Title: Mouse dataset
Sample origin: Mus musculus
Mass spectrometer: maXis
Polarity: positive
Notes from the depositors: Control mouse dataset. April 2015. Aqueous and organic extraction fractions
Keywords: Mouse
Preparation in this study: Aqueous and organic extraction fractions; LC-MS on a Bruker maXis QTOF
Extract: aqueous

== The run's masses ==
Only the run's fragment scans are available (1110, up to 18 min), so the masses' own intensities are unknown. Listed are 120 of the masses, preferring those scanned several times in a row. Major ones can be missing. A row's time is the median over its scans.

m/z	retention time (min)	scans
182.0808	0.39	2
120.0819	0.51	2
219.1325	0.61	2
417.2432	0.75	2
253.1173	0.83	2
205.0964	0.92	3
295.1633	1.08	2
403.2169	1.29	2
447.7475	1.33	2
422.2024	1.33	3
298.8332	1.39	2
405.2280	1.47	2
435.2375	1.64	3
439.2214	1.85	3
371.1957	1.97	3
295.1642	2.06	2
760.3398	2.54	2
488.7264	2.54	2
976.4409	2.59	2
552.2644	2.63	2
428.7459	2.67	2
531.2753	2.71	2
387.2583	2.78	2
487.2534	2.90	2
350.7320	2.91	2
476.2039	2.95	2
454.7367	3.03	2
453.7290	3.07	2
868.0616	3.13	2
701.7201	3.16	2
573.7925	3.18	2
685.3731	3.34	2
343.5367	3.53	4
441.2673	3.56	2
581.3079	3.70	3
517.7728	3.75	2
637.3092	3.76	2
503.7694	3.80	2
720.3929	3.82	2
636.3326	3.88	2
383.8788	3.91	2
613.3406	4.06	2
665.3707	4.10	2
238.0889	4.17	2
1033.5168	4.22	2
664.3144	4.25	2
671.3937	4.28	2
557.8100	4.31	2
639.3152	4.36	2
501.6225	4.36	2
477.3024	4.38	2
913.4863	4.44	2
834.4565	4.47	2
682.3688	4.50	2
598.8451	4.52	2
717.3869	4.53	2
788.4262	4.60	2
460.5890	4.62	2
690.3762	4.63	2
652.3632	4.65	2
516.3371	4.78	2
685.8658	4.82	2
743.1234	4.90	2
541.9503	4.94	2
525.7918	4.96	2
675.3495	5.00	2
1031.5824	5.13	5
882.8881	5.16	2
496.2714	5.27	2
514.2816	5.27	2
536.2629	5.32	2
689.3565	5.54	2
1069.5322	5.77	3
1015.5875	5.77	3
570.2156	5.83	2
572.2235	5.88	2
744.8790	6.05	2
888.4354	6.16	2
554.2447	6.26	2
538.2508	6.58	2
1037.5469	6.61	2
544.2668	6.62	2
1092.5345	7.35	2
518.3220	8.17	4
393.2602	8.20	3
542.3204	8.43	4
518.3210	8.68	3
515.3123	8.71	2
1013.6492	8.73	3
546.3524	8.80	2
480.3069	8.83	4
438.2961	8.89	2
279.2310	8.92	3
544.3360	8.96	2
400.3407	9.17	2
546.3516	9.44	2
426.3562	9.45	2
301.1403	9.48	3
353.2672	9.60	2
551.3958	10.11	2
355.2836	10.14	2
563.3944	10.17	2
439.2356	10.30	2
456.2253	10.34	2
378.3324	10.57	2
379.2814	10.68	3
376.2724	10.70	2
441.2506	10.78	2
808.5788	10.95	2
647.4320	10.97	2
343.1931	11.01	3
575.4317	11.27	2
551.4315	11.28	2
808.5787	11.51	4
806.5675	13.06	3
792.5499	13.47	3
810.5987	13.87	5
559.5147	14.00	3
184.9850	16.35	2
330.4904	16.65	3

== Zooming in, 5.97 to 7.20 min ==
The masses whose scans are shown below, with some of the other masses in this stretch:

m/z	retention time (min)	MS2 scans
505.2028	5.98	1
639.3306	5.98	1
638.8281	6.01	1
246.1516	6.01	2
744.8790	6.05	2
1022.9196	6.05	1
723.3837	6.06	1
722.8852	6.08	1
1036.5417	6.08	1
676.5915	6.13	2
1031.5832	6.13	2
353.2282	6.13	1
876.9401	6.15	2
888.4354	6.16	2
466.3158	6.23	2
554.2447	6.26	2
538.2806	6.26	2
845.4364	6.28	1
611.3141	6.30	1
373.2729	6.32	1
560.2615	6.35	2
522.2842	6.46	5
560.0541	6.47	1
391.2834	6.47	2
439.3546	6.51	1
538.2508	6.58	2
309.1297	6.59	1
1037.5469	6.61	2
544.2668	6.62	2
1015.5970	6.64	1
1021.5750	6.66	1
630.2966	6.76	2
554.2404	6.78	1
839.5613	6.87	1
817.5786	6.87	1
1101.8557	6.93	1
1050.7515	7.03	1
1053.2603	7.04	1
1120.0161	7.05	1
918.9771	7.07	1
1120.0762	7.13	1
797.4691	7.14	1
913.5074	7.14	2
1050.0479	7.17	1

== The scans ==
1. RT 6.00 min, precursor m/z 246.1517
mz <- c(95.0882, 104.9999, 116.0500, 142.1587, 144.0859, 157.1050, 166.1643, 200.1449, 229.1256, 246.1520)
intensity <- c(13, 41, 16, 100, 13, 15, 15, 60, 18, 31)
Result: Tentative composition C12H24NO2S+. Estimated probability 0.68.
Peaks: m/z 246.1520 C12H24NO2S+ precursor | m/z 229.1256 C12H21O2S+ loss of NH3 | m/z 200.1449 C11H22NS+ loss of CH2O2 | m/z 142.1587 C9H20N+ loss of C3H4O2S | m/z 104.9999 C3H5O2S+ loss of C9H19N

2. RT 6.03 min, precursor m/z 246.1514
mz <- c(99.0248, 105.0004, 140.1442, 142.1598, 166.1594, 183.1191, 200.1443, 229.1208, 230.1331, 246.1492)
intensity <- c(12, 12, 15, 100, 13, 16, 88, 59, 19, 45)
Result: Tentative composition C12H24NO2S+. This scan alone may not settle the call.

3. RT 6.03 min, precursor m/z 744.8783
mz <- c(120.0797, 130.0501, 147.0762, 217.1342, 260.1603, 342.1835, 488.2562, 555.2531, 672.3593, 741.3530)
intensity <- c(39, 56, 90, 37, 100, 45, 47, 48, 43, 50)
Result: Fragments with one fitting formula: 130.0501 C5H8NO3+. No formula scored well. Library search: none.

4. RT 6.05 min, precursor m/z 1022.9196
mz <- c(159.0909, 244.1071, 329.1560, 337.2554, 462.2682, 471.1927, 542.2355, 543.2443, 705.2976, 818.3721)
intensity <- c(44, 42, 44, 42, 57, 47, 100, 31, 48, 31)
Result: Fragments with one fitting formula: 159.0909 C10H11N2+. No formula scored well. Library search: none.

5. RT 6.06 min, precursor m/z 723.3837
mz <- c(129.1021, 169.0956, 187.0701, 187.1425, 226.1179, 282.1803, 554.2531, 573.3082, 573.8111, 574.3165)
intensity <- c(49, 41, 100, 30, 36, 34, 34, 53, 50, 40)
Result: No formula scored well. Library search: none.

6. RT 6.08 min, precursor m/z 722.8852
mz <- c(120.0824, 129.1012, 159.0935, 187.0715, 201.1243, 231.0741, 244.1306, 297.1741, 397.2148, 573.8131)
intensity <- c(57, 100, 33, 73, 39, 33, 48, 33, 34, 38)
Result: No formula scored well. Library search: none.

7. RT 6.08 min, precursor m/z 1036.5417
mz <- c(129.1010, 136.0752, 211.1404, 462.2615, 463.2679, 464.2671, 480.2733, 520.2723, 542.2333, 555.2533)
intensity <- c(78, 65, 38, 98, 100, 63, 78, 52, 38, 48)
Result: Ion formula C52H87NNaO14S2+; adduct and structure open. This ion alone may not settle the call. Estimated probability 0.98.
Peaks: m/z 464.2671 C22H42NO7S+ | m/z 136.0752 C8H10NO+

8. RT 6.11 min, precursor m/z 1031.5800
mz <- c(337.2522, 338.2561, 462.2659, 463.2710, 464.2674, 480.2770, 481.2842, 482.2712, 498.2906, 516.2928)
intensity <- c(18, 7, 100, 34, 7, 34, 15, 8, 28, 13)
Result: Ion formula C52H91N2O14S2+; adduct and structure open. This scan alone may not settle the call. Estimated probability 0.98.
Peaks: m/z 464.2674 C22H42NO7S+

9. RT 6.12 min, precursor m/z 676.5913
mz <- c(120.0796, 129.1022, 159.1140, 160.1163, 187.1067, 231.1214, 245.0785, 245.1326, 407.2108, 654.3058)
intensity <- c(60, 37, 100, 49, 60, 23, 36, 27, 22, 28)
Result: No formula scored well. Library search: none.

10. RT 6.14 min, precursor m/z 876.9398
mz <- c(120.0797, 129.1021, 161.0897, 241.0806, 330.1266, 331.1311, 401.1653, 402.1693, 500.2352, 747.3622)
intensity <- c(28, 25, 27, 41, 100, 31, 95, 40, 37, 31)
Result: No formula scored well. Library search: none.

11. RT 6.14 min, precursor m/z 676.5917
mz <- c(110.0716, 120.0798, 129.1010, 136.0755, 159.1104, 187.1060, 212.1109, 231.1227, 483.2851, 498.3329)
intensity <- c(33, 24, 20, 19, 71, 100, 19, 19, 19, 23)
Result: Fragments with one fitting formula: 136.0755 C8H10NO+. No formula scored well. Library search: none.

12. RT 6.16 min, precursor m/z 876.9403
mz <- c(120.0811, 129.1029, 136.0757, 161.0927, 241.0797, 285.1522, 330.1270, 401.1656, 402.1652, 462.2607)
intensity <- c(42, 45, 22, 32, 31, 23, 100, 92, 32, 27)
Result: Fragments with one fitting formula: 136.0757 C8H10NO+. No formula scored well. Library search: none.

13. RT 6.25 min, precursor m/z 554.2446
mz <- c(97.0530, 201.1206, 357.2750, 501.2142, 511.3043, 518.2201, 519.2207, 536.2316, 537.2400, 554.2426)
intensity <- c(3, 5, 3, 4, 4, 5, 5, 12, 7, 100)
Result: Formula only (level 4): ion C27H34FN7O3P+; adduct uncertain.

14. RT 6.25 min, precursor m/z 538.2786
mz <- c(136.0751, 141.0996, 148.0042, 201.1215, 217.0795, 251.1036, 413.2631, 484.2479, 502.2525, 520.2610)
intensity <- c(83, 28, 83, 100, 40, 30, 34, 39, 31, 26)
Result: Ion formula C26H45NNaO7S+; adduct and structure open. This scan alone may not settle the call.

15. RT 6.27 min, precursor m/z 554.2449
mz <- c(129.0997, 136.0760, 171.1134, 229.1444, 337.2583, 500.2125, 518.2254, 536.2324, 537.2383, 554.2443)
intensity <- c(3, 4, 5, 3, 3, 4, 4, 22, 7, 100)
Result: Precursor loses H2O to 536.2324, 2 H2O to 518.2254, 3 H2O to 500.2125. Fragments with one fitting formula: 136.0760 C8H10NO+. No formula scored well. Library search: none.

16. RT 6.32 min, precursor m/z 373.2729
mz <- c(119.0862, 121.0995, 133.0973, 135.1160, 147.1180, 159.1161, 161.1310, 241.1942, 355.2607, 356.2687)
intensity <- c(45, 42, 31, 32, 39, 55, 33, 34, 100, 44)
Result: Ion formula C24H37O3+; adduct and structure open.

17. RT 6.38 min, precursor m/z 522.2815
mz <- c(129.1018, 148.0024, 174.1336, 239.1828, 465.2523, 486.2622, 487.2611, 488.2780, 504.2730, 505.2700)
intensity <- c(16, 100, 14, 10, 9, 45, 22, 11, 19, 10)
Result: Tentative composition C26H45NNaO6S+. Estimated probability 0.66. Likely class: Steroids and steroid derivatives.
Peaks: m/z 504.2730 C26H43NNaO5S+ loss of H2O | m/z 239.1828 C15H27S+

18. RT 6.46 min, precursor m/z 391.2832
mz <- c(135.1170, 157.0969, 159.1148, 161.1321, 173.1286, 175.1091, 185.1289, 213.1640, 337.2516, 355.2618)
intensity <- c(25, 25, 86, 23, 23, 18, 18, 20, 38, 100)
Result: Likely CC(CCC(=O)O)C1CCC2C3CC(=O)C4CC(O)CCC4(C)C3CCC12C or a close isomer (C24H38O4, [M+H]+). Some main peaks are unassigned, so the spectrum may be mixed.

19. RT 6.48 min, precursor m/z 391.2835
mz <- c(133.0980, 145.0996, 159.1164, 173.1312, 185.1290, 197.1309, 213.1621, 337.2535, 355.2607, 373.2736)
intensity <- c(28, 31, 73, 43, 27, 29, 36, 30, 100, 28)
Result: Ion formula C24H39O4+; adduct and structure open.

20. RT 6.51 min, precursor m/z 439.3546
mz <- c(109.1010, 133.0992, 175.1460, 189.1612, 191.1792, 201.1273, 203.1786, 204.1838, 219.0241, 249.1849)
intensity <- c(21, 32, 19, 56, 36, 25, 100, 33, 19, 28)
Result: Ion formula C30H47O2+; adduct and structure open. Some main peaks are unassigned, so the spectrum may be mixed.

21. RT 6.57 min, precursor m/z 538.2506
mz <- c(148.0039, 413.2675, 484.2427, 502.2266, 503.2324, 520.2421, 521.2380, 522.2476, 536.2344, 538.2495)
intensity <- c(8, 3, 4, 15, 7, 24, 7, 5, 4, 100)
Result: Precursor loses 2 H2O to 502.2266. No formula scored well. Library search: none.

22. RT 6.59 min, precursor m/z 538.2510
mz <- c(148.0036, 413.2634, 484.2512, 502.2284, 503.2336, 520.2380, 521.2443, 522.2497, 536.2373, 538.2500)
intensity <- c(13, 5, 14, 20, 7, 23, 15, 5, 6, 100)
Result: Precursor loses H2O to 520.2380, 2 H2O to 502.2284. No formula scored well. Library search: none.

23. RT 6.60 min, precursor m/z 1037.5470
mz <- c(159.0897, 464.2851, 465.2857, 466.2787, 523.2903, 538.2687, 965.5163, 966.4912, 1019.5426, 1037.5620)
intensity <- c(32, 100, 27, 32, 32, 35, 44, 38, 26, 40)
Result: Tentative composition C52H90KN2O12S2+. This ion alone may not settle the call. Estimated probability 0.74.
Peaks: m/z 1037.5620 C52H90KN2O12S2+ precursor | m/z 1019.5426 C52H88KN2O11S2+ loss of H2O | m/z 966.4912 C52H81KNO9S2+

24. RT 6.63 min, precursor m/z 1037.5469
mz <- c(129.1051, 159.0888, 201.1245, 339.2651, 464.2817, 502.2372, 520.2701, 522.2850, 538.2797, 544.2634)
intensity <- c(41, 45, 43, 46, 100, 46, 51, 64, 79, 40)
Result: Tentative composition C52H90KN2O12S2+. This ion alone may not settle the call. Estimated probability 0.74.

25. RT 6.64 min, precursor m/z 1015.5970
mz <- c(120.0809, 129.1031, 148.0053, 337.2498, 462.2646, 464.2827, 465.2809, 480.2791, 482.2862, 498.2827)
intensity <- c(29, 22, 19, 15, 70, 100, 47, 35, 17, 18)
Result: No formula scored well. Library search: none.

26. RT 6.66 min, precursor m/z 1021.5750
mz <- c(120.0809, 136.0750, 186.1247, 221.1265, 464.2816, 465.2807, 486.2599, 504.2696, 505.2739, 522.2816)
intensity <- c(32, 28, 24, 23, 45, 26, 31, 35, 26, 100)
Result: Ion formula C52H90N2NaO12S2+; adduct and structure open. This scan alone may not settle the call. Estimated probability 0.93.
Peaks: m/z 186.1247 C11H17NNa+ | m/z 136.0750 C8H10NO+

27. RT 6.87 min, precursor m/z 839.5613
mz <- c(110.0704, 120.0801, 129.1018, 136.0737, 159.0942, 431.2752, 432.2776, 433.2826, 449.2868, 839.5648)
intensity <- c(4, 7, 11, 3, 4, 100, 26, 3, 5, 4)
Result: Formula C24H40O5, ion [2M+Na]+. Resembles 3a,4b,7a-trihydroxy-5b-cholanoic acid (CC(CCC(=O)O)C1CCC2C3C(O)CC4C(O)C(O)CCC4(C)C3CCC12C) but not peak for peak; possibly an isomer. Could also be 1,3,12-Trihydroxycholan-24-oic acid (CC(CCC(=O)O)C1CCC2C3CCC4CC(O)CC(O)C4(C)C3CC(O)C12C). Belongs to Lipids and lipid-like molecules / Steroids and steroid derivatives.

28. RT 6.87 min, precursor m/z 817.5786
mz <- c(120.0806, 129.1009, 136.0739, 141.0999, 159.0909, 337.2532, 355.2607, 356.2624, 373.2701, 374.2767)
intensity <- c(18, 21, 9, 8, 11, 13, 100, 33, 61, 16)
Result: Comes out with scan 27, and together they fit one molecule, C24H40O5, as [2M+Na]+ there and [2M+H]+ here. From this scan alone: Fragments with one fitting formula: 159.0909 C10H11N2+. No formula scored well. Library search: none.

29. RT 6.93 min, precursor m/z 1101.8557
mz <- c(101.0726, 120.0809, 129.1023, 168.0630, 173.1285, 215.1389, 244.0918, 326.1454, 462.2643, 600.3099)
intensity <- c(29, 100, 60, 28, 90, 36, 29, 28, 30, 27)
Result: No formula scored well. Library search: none.

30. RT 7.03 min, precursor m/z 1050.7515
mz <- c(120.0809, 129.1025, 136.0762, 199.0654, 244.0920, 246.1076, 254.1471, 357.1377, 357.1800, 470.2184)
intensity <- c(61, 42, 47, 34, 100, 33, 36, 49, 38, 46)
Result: No formula scored well. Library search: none.

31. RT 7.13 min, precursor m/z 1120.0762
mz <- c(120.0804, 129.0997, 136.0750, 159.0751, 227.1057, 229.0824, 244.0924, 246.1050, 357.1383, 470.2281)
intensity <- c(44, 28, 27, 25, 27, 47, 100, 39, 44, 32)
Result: Fragments with one fitting formula: 159.0751 C6H11N2O3+. No formula scored well. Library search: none.

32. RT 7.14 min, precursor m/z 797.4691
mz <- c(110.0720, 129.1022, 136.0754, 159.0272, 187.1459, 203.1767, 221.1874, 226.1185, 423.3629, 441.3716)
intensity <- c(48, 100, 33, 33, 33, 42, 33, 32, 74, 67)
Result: No formula scored well. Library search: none.

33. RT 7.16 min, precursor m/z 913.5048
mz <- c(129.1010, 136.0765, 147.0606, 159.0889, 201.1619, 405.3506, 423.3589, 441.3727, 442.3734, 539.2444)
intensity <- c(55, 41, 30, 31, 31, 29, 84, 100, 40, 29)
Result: No formula scored well. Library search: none.

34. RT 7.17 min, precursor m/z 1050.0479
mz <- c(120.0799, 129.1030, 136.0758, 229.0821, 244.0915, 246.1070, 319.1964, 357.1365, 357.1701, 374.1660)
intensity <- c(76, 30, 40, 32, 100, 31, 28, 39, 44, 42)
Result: Fragments with one fitting formula: 136.0758 C8H10NO+. No formula scored well. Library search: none.

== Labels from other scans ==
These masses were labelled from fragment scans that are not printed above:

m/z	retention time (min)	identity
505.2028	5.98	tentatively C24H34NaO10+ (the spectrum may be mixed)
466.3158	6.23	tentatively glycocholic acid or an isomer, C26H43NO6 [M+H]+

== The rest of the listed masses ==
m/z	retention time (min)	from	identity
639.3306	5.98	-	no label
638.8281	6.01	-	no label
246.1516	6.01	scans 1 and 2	tentatively C12H24NO2S+
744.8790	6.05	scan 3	no label
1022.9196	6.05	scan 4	no label
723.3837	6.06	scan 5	no label
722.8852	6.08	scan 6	no label
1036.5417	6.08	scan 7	probably C52H87NNaO14S2+
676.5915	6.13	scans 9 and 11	no label
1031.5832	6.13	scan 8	probably C52H91N2O14S2+
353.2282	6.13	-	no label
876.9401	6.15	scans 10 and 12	no label
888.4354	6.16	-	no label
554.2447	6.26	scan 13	C27H34FN7O3P+
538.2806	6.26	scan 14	probably C26H45NNaO7S+
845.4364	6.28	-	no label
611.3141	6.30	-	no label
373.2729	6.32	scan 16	probably C24H37O3+
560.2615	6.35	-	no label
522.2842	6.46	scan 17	tentatively C26H45NNaO6S+
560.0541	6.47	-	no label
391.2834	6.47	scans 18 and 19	likely CC(CCC(=O)O)C1CCC2C3CC(=O)C4CC(O)CCC4(C)C3CCC12C or an isomer, C24H38O4 [M+H]+ (the spectrum may be mixed)
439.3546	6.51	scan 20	probably C30H47O2+ (the spectrum may be mixed)
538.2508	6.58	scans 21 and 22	no label
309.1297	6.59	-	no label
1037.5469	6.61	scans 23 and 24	tentatively C52H90KN2O12S2+
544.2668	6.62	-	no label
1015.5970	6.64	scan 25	no label
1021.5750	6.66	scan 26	probably C52H90N2NaO12S2+
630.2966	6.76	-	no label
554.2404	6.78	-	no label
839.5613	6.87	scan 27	tentatively 3a,4b,7a-trihydroxy-5b-cholanoic acid or an isomer, C24H40O5 [2M+Na]+
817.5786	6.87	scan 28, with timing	probably [2M+H]+ of the molecule that gives 839.5613 (tentatively 3a,4b,7a-trihydroxy-5b-cholanoic acid or an isomer)
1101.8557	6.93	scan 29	no label
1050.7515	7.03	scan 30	no label
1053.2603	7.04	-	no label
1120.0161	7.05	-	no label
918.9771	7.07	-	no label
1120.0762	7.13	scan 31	no label
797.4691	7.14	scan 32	no label
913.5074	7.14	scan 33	no label
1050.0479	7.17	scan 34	no label

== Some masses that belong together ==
- At 6.87 min, 2 masses probably come from one molecule, tentatively 3a,4b,7a-trihydroxy-5b-cholanoic acid or an isomer (C24H40O5): 839.5613 [2M+Na]+ and 817.5786 [2M+H]+.